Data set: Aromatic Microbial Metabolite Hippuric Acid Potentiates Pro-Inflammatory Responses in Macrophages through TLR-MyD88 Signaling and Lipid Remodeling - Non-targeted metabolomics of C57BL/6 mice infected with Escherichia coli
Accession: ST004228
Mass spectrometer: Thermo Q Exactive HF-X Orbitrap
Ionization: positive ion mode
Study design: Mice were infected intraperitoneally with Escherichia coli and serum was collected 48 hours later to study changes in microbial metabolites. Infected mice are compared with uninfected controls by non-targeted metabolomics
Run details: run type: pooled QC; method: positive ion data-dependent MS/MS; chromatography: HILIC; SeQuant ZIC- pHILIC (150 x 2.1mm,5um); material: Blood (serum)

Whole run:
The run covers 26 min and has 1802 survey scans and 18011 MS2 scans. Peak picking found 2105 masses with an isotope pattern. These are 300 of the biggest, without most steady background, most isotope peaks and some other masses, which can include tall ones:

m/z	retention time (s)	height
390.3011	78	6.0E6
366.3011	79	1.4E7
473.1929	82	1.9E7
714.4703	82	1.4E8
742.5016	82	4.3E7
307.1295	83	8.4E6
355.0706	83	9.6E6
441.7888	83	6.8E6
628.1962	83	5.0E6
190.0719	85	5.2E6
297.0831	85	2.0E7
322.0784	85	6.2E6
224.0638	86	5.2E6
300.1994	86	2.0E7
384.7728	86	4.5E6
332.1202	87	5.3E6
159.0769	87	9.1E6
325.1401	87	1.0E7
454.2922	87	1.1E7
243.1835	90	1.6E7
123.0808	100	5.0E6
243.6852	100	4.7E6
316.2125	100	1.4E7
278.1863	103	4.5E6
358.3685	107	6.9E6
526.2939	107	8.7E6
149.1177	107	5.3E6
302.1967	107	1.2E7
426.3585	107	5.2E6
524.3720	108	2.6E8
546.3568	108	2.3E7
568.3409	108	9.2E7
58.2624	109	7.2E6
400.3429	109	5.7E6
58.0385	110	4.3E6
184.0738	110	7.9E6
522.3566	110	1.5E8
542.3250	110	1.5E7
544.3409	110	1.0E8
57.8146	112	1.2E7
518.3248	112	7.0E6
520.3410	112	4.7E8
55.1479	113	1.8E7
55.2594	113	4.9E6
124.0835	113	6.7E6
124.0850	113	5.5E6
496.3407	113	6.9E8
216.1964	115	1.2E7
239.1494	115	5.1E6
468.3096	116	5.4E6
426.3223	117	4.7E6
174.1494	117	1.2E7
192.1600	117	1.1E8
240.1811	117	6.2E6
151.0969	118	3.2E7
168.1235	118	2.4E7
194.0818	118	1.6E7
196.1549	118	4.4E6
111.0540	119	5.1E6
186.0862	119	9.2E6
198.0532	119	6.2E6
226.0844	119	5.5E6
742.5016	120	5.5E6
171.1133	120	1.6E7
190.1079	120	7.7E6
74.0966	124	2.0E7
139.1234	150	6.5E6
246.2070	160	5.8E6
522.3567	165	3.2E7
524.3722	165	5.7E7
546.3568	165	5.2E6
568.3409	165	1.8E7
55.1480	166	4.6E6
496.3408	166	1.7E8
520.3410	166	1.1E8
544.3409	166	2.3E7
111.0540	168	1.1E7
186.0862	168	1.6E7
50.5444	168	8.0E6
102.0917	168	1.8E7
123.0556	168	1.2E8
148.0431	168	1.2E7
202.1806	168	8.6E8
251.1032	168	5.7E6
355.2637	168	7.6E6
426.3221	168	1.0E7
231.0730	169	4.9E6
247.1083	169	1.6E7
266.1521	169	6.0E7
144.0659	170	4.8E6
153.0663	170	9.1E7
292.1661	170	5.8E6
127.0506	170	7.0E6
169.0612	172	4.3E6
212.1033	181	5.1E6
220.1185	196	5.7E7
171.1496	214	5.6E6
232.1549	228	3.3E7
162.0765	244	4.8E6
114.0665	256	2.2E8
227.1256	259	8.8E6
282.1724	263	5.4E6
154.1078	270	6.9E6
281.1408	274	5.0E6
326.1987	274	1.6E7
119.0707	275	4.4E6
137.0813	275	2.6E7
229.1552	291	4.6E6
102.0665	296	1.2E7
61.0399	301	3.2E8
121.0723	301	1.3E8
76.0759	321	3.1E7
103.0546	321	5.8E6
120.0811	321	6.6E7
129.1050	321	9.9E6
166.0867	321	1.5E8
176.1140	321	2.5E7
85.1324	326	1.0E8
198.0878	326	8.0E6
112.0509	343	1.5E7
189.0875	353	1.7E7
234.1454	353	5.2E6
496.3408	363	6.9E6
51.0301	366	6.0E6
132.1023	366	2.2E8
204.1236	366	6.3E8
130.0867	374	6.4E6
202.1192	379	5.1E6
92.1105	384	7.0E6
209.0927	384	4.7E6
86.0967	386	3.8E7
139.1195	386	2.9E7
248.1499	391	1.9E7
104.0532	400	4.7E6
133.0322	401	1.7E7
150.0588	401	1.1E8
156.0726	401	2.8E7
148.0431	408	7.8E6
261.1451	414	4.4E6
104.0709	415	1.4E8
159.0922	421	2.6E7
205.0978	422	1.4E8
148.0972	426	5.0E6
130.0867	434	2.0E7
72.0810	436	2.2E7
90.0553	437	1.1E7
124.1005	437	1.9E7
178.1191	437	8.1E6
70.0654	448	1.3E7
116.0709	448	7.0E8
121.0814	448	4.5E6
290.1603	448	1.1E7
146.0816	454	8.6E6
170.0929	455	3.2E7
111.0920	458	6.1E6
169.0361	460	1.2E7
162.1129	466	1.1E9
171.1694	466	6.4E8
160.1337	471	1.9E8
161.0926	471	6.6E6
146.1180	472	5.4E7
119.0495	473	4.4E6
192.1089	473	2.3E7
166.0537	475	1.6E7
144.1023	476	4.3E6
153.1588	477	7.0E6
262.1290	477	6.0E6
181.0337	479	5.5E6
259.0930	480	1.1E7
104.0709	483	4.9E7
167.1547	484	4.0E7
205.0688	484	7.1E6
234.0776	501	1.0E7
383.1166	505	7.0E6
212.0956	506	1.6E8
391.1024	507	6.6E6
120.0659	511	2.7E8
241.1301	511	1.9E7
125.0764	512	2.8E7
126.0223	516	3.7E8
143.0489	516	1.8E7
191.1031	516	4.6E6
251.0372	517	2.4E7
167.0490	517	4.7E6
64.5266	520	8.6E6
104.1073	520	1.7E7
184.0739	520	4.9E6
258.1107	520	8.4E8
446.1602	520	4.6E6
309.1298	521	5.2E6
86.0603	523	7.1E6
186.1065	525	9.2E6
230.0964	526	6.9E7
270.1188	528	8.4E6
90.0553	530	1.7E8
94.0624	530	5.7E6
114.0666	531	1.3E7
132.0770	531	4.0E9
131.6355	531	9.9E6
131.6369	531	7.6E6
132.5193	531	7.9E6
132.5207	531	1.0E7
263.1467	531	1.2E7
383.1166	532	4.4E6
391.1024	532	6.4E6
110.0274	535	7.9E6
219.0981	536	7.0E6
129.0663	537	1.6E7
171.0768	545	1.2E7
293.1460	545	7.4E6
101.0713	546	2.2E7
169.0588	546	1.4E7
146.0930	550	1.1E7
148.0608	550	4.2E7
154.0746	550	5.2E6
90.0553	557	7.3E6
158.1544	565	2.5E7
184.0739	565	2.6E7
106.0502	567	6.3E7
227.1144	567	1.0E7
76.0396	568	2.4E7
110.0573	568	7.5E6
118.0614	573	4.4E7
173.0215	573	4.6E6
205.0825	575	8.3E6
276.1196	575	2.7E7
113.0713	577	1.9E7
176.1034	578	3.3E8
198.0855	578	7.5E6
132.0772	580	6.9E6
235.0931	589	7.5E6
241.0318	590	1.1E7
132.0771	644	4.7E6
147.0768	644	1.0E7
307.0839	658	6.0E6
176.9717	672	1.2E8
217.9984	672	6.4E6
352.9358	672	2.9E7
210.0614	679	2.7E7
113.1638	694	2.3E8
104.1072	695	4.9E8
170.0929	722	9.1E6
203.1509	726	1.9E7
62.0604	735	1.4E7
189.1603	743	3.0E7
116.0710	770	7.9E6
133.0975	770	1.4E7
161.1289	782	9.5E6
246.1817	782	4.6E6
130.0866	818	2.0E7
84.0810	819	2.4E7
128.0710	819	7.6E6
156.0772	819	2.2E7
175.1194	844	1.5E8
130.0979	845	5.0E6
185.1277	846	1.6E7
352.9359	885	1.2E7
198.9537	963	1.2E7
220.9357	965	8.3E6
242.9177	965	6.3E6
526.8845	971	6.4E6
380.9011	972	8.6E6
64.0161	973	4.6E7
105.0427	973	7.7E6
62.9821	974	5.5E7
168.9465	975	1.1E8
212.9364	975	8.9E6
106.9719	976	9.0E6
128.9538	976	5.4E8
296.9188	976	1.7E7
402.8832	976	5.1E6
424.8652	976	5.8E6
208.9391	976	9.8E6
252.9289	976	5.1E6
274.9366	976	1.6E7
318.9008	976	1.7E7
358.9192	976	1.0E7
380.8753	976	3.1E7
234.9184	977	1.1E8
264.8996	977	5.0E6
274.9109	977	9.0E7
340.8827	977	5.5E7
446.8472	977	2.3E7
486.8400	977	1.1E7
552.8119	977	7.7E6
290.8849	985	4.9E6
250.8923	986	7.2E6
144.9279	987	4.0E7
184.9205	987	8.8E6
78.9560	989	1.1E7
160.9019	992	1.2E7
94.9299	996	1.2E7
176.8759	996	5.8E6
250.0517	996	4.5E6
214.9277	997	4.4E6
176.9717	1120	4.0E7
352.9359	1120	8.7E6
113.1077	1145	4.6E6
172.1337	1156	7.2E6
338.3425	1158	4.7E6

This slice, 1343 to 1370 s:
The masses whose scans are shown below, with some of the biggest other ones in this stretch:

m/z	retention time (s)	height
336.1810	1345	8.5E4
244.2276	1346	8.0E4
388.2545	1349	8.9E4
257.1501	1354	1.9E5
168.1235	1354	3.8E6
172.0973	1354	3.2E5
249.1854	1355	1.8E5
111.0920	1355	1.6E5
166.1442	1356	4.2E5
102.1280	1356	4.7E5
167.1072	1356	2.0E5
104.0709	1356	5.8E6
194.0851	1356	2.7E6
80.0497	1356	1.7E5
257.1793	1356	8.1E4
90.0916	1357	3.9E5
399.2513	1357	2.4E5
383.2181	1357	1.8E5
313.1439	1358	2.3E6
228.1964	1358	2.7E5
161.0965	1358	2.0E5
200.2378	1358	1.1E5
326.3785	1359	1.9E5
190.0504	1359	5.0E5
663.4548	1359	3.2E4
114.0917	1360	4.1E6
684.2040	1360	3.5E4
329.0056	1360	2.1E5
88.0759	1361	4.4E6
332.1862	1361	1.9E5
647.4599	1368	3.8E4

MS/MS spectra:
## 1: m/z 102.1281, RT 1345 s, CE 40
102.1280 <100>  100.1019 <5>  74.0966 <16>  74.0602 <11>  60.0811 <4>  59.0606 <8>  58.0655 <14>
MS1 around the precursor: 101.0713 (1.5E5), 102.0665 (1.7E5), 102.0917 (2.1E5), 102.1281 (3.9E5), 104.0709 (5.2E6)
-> Ion C6H16N+, likely [M+H]+ of C6H15N; structure open. (p = 0.81) The spectrum may be mixed.
Peak assignments:
- 58.0655: C3H8N+
- 60.0811: C3H10N+
- 74.0966: C4H12N+
- 102.1280: C6H16N+ precursor
Possible structures for C6H15N [M+H]+ (probability):
- 34% Triethylamine, CCN(CC)CC
- 3% hexylamine, CCCCCCN
- 63% other

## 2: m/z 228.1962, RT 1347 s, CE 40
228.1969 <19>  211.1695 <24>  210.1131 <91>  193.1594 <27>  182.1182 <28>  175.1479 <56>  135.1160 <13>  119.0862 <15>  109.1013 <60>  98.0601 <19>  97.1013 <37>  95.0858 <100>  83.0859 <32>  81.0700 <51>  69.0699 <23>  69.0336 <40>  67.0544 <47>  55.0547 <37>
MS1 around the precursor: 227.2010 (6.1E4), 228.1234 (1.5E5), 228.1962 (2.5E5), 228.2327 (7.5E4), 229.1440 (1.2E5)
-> Ion C13H26NO2+, likely [M+H]+ of C13H25NO2; structure open. (p = 0.81) The spectrum may be mixed.
Peak assignments:
- 55.0547: C4H7+
- 67.0544: C5H7+
- 69.0336: C4H5O+
- 69.0699: C5H9+
- 81.0700: C6H9+
- 83.0859: C6H11+
- 95.0858: C7H11+
- 97.1013: C7H13+
- 98.0601: C5H8NO+
- 109.1013: C8H13+
- 119.0862: C9H11+
- 175.1479: C13H19+
- 193.1594: C13H21O+
- 211.1695: C13H23O2+
- 228.1969: C13H26NO2+ precursor

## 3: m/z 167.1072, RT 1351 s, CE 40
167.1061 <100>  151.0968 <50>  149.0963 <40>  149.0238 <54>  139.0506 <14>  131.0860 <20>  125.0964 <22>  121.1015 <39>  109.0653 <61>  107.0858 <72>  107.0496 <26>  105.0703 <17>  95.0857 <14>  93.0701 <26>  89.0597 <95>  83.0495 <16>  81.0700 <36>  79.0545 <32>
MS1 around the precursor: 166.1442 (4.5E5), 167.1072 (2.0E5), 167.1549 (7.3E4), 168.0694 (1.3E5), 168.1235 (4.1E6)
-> Ion C10H15O2+, likely [M+H]+ of C10H14O2; structure open. (p = 0.86) The spectrum may be mixed.
Peak assignments:
- 79.0545: C6H7+
- 81.0700: C6H9+
- 83.0495: C5H7O+
- 93.0701: C7H9+
- 95.0857: C7H11+
- 105.0703: C8H9+
- 107.0496: C7H7O+
- 107.0858: C8H11+
- 109.0653: C7H9O+
- 121.1015: C9H13+
- 125.0964: C8H13O+
- 131.0860: C10H11+
- 149.0963: C10H13O+
- 167.1061: C10H15O2+ precursor

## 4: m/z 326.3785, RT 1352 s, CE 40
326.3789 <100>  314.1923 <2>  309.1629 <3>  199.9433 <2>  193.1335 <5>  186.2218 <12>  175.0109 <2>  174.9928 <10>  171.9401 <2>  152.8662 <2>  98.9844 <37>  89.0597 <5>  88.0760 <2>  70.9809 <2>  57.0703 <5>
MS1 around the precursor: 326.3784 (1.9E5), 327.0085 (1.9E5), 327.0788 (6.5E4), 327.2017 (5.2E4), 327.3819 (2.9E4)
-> Composition C22H48N+; not identified further.

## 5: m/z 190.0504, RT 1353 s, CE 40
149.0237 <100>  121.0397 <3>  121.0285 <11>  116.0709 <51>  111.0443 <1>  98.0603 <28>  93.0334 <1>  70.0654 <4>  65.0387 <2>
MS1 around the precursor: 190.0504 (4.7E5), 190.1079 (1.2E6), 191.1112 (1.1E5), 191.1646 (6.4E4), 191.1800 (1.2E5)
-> Tentative composition C10H8NO3+. (p = 0.86) The spectrum may be mixed.
Peak assignments:
- 121.0285: C7H5O2+
- 149.0237: C8H5O3+

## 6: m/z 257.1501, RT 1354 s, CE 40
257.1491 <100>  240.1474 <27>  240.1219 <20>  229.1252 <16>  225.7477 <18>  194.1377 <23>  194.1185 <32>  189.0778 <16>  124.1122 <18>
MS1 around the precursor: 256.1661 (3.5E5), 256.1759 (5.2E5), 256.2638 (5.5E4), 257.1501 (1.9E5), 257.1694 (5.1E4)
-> Tentative composition C12H21N2O4+. This spectrum alone may not be enough to confirm it.

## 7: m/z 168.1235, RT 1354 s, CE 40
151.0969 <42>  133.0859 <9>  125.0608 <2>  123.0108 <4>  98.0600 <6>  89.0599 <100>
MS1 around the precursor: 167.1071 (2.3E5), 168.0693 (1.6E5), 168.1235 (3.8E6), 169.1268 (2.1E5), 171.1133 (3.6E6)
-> Tentatively Triethylene glycol, OCCOCCOCCO or a related isomer (C6H14O4, [M+NH4]+). (p = 0.52).
Peak assignments:
- 89.0599: C4H9O2+
- 133.0859: C6H13O3+
- 151.0969: C6H15O4+
Possible structures for C6H14O4 [M+NH4]+ (probability):
- 49% Triethylene glycol, OCCOCCOCCO
- 51% other

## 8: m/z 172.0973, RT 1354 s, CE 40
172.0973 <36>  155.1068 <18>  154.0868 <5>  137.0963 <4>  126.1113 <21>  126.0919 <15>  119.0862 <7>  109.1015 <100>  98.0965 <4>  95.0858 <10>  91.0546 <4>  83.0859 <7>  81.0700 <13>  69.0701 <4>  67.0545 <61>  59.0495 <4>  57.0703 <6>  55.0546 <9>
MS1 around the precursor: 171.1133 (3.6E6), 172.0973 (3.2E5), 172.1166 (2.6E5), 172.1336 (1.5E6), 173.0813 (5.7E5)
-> Composition C8H14NO3+; not identified further. The spectrum may be mixed.

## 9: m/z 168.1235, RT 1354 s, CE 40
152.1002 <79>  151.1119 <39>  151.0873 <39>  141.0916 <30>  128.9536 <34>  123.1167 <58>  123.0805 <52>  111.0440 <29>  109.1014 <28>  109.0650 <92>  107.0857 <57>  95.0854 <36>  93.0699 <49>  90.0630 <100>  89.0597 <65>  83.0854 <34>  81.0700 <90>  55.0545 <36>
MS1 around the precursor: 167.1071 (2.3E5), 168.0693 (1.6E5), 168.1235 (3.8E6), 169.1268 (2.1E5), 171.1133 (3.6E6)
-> Composition C6H18NO4+; not identified further. This ion alone may not settle the call. Much of the strong signal is not assigned to this ion.

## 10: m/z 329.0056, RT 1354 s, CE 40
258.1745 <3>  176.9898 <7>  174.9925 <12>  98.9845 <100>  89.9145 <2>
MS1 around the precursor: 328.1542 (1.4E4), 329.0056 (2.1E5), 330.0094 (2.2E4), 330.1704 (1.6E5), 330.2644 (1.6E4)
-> Tentative composition C9H19Cl3O4P+. (p = 0.86) Class: Organic phosphoric acids and derivatives. The selected precursor is its M+2 isotope peak.

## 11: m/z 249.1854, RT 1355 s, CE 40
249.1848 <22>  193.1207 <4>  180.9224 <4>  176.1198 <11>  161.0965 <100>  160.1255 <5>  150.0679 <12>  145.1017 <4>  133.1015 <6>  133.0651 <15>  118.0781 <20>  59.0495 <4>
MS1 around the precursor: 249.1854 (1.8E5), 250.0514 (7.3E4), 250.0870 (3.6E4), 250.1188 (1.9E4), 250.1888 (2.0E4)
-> Composition C16H25O2+; not identified further. (p = 0.98).
Peak assignments:
- 59.0495: C3H7O+
- 118.0781: C9H10+•
- 133.0651: C9H9O+
- 133.1015: C10H13+
- 145.1017: C11H13+
- 150.0679: C9H10O2+•
- 161.0965: C11H13O+
- 176.1198: C12H16O+•
- 249.1848: C16H25O2+ precursor

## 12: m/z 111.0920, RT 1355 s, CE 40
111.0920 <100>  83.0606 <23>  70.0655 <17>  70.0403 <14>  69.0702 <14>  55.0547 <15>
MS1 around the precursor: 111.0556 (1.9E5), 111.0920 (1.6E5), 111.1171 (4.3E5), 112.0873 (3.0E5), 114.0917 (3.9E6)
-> Composition C6H11N2+; not identified further. (p = 1.00).
Peak assignments:
- 55.0547: C4H7+
- 69.0702: C5H9+
- 70.0655: C4H8N+
- 83.0606: C4H7N2+
- 111.0920: C6H11N2+ precursor

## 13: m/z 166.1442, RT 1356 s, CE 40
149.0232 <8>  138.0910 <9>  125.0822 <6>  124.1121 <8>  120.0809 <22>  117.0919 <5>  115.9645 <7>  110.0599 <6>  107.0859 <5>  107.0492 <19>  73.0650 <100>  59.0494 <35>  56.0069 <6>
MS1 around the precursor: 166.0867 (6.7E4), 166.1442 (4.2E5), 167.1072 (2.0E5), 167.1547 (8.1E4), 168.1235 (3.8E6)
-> Ion C7H20NO3+, likely [M+NH4]+ of C7H16O3; structure open. (p = 0.91).
Peak assignments:
- 59.0494: C3H7O+
- 73.0650: C4H9O+
- 117.0919: C6H13O2+
Possible structures for C7H16O3 [M+NH4]+ (probability):
- 13% 1-(1-methoxypropan-2-yloxy)propan-2-ol, COCC(C)OCC(C)O
- 4% 1-(2-methoxypropoxy)propan-2-ol, COC(C)COCC(C)O
- 4% 2-(1-methoxypropan-2-yloxy)propan-1-ol, COCC(C)OC(C)CO
- 3% 1-ethoxy-2-(2-methoxyethoxy)ethane, CCOCCOCCOC
- 76% other

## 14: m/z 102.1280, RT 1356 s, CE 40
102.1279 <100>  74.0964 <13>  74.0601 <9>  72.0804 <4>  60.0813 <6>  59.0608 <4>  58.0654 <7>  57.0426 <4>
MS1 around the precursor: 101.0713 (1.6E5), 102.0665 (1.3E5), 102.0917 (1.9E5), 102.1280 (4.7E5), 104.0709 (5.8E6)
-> Ion C6H16N+, likely [M+H]+ of C6H15N; structure open. (p = 0.92).
Peak assignments:
- 58.0654: C3H8N+
- 60.0813: C3H10N+
- 72.0804: C4H10N+
- 74.0964: C4H12N+
- 102.1279: C6H16N+ precursor
Possible structures for C6H15N [M+H]+ (probability):
- 39% Triethylamine, CCN(CC)CC
- 5% hexylamine, CCCCCCN
- 56% other

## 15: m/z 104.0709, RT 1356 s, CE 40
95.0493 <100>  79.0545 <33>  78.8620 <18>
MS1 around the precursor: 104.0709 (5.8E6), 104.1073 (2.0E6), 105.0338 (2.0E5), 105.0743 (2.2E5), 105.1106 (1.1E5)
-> Tentative composition C4H10NO2+. Much of the strong signal is not assigned to this ion.

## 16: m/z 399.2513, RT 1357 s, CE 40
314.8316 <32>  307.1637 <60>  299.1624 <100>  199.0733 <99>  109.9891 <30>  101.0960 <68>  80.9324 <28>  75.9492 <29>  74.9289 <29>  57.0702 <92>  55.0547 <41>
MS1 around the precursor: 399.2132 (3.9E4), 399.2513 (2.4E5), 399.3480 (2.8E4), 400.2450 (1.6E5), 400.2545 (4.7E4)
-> [M+H]+ of C18H39O7P; best candidate, uncertain: Tri(butoxyethyl)phosphate, CCCCOCCOP(=O)(OCCOCCCC)OCCOCCCC. (p = 0.66).
Peak assignments:
- 55.0547: C4H7+
- 57.0702: C4H9+
- 101.0960: C6H13O+
- 199.0733: C6H16O5P+
- 299.1624: C12H28O6P+
Possible structures for C18H39O7P [M+H]+ (probability):
- 66% Tri(butoxyethyl)phosphate, CCCCOCCOP(=O)(OCCOCCCC)OCCOCCCC
- 34% other

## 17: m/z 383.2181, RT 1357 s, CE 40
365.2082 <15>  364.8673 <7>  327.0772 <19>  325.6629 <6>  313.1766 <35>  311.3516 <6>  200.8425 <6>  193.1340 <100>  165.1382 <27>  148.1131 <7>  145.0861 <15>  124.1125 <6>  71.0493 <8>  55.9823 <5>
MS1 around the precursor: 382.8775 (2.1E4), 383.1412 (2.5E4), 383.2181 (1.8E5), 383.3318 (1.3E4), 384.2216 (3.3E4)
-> Formula candidates: C19H31N2O6+ 0.89. The first would be C19H30N2O6 as [M+H]+. Assuming C19H31N2O6+: assigned ions: 365.2082 C19H29N2O5+, 313.1766 C15H25N2O5+, 193.1340 C11H17N2O+, 165.1382 C10H17N2+, 148.1131 C10H14N+, 145.0861 C7H13O3+, 124.1125 C8H14N+, 71.0493 C4H7O+. Losses from the precursor: H2O to 365.2082.

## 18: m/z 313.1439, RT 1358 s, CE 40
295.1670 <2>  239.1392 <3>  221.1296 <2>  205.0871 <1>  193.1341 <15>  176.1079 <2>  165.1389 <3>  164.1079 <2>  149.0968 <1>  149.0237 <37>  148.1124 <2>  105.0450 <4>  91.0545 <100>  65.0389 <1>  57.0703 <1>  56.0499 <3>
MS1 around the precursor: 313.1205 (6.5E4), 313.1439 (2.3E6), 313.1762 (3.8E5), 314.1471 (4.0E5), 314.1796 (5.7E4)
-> Likely Benzyl butyl phthalate, CCCCOC(=O)c1ccccc1C(=O)OCc1ccccc1 or a close isomer (C19H20O4, [M+H]+). (p = 0.85). Class: Benzene and substituted derivatives.
Peak assignments:
- 91.0545: C7H7+
- 149.0237: C8H5O3+

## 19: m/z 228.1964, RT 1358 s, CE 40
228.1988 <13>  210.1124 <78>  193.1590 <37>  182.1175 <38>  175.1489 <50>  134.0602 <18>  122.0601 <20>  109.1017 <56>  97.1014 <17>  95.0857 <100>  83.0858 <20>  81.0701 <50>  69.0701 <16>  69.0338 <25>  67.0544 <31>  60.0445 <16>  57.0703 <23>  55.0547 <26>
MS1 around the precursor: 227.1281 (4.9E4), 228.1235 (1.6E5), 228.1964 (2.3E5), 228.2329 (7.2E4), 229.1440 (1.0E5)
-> Composition C13H26NO2+; not identified further. (p = 1.00).
Peak assignments:
- 55.0547: C4H7+
- 57.0703: C4H9+
- 60.0445: C2H6NO+
- 67.0544: C5H7+
- 69.0338: C4H5O+
- 69.0701: C5H9+
- 81.0701: C6H9+
- 83.0858: C6H11+
- 95.0857: C7H11+
- 97.1014: C7H13+
- 109.1017: C8H13+
- 175.1489: C13H19+
- 193.1590: C13H21O+
- 228.1988: C13H26NO2+ precursor

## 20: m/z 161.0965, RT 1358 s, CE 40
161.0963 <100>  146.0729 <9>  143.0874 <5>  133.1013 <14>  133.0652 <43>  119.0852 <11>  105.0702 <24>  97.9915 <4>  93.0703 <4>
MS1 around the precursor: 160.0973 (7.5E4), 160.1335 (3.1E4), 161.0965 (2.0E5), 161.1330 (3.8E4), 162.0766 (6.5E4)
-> Composition C11H13O+; not identified further. (p = 1.00).
Peak assignments:
- 93.0703: C7H9+
- 105.0702: C8H9+
- 119.0852: C9H11+
- 133.0652: C9H9O+
- 133.1013: C10H13+
- 146.0729: C10H10O+•
- 161.0963: C11H13O+ precursor

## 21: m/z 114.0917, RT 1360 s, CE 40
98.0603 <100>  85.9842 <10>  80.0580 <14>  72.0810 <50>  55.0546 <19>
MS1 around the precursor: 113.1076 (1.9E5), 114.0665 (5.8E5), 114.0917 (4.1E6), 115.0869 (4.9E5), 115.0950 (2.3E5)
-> Composition C6H12NO+; not identified further. (p = 0.97).
Peak assignments:
- 55.0546: C4H7+
- 72.0810: C4H10N+
- 98.0603: C5H8NO+
Possible structures (probability):
- 28% 1-(2,2-dimethylaziridin-1-yl)ethanone, CC(=O)N1CC1(C)C as [M+H]+
- 14% 1-(2,3-dimethylaziridin-1-yl)ethanone, CC(=O)N1C(C)C1C as [M+H]+
- 5% Norleucine, CCCCC(N)C(=O)O as [M+H-H2O]+
- 53% other

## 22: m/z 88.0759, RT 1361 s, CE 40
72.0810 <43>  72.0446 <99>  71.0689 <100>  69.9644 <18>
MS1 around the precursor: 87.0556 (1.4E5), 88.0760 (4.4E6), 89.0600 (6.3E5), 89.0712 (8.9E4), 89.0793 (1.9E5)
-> Ion C4H10NO+, likely [M+H]+ of C4H9NO; structure open.

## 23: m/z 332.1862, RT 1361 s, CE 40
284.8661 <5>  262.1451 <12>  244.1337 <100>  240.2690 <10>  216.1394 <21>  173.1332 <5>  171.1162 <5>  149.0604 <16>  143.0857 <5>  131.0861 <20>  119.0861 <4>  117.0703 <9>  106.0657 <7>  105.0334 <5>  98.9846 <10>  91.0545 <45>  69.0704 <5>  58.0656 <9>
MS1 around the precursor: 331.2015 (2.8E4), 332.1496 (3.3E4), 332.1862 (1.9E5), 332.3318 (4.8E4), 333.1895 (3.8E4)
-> Composition C19H26NO4+; not identified further. (p = 0.95).
Peak assignments:
- 58.0656: C3H8N+
- 69.0704: C5H9+
- 91.0545: C7H7+
- 105.0334: C7H5O+
- 106.0657: C7H8N+
- 117.0703: C9H9+
- 119.0861: C9H11+
- 131.0861: C10H11+
- 143.0857: C11H11+
- 149.0604: C9H9O2+
- 173.1332: C13H17+
- 216.1394: C14H18NO+
- 244.1337: C15H18NO2+
- 262.1451: C15H20NO3+

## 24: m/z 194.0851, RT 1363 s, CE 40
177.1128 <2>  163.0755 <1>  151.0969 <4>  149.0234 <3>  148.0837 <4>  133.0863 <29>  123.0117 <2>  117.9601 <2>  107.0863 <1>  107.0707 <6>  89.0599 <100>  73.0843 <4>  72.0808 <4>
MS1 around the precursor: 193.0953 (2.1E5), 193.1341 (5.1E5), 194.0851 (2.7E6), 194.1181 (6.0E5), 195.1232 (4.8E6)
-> Composition C7H16NO3S+; not identified further. (p = 0.90).
Peak assignments:
- 89.0599: C4H9O2+
- 107.0707: C4H11O3+
- 133.0863: C6H13O3+

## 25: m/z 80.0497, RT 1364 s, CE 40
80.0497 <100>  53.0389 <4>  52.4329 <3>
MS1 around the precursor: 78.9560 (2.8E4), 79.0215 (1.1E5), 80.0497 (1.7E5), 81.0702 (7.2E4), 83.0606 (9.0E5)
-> Composition C5H6N+; not identified further. May be an in-source fragment. (p = 0.98).
Peak assignments:
- 53.0389: C4H5+
- 80.0497: C5H6N+ precursor

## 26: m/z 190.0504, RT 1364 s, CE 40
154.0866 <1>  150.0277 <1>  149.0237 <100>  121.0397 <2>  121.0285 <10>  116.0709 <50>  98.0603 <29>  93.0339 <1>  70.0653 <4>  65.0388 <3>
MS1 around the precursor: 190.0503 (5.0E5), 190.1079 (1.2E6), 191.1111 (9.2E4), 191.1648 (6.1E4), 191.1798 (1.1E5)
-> Tentative composition C10H8NO3+. (p = 0.86) The spectrum may be mixed.
Peak assignments:
- 121.0285: C7H5O2+
- 149.0237: C8H5O3+

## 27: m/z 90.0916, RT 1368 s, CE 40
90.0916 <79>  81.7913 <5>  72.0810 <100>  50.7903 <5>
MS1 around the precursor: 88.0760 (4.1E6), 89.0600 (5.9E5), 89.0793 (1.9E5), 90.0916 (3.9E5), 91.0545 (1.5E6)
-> Ion C4H12NO+, likely [M+H]+ of C4H11NO; structure open. This scan alone may not settle the call. (p = 0.80).
Peak assignments:
- 72.0810: C4H10N+
- 90.0916: C4H12NO+ precursor
Possible structures for C4H11NO [M+H]+ (probability):
- 37% Dimethylethanolamine, CN(C)CCO
- 7% 2-(ethylamino)ethanol, CCNCCO
- 6% N-methylpropan-1-amine oxide, CCC[NH+](C)[O-]
- 50% other

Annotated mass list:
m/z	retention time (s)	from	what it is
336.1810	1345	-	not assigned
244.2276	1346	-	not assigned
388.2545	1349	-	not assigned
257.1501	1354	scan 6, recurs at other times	tentatively C12H21N2O4+ (perhaps background, or a peak's tail)
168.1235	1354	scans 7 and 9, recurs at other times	tentatively Triethylene glycol or an isomer, C6H14O4 [M+NH4]+, usually a lab contaminant (perhaps background, or a peak's tail)
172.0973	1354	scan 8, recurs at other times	probably C8H14NO3+ (the spectrum may be mixed) (perhaps background, or a peak's tail)
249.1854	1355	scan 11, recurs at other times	C16H25O2+ (perhaps background, or a peak's tail)
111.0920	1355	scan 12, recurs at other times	C6H11N2+ (perhaps background, or a peak's tail)
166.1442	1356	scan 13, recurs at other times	probably C7H16O3 [M+NH4]+ (perhaps background, or a peak's tail)
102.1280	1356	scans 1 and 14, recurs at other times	probably C6H15N [M+H]+ (the spectrum may be mixed) (perhaps background, or a peak's tail)
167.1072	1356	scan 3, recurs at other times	probably C10H14O2 [M+H]+ (the spectrum may be mixed) (perhaps background, or a peak's tail)
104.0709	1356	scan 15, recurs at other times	tentatively C4H10NO2+ (the spectrum may be mixed) (perhaps background, or a peak's tail)
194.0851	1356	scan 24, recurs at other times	C7H16NO3S+ (perhaps background, or a peak's tail)
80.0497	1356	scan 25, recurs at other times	probably C5H6N+ (perhaps background, or a peak's tail)
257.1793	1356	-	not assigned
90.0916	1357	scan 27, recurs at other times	probably C4H11NO [M+H]+ (perhaps background, or a peak's tail)
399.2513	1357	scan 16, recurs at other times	tentatively Tri(butoxyethyl)phosphate, C18H39O7P [M+H]+, usually a lab contaminant (perhaps background, or a peak's tail)
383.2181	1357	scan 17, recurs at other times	not assigned (perhaps background, or a peak's tail)
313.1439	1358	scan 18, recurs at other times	likely Benzyl butyl phthalate or an isomer, C19H20O4 [M+H]+, usually a lab contaminant (perhaps background, or a peak's tail)
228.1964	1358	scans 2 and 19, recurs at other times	probably C13H25NO2 [M+H]+ (the spectrum may be mixed) (perhaps background, or a peak's tail)
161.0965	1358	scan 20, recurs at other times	C11H13O+ (perhaps background, or a peak's tail)
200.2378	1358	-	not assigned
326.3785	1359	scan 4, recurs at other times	probably C22H48N+ (perhaps background, or a peak's tail)
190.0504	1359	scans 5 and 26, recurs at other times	tentatively C10H8NO3+ (the spectrum may be mixed) (perhaps background, or a peak's tail)
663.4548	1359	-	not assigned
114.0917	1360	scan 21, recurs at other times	C6H12NO+ (perhaps background, or a peak's tail)
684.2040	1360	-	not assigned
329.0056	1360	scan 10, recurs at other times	perhaps an isotope peak of C9H19Cl3O4P+ (perhaps background, or a peak's tail)
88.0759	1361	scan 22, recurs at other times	probably C4H9NO [M+H]+ (perhaps background, or a peak's tail)
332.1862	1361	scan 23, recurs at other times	C19H26NO4+ (perhaps background, or a peak's tail)
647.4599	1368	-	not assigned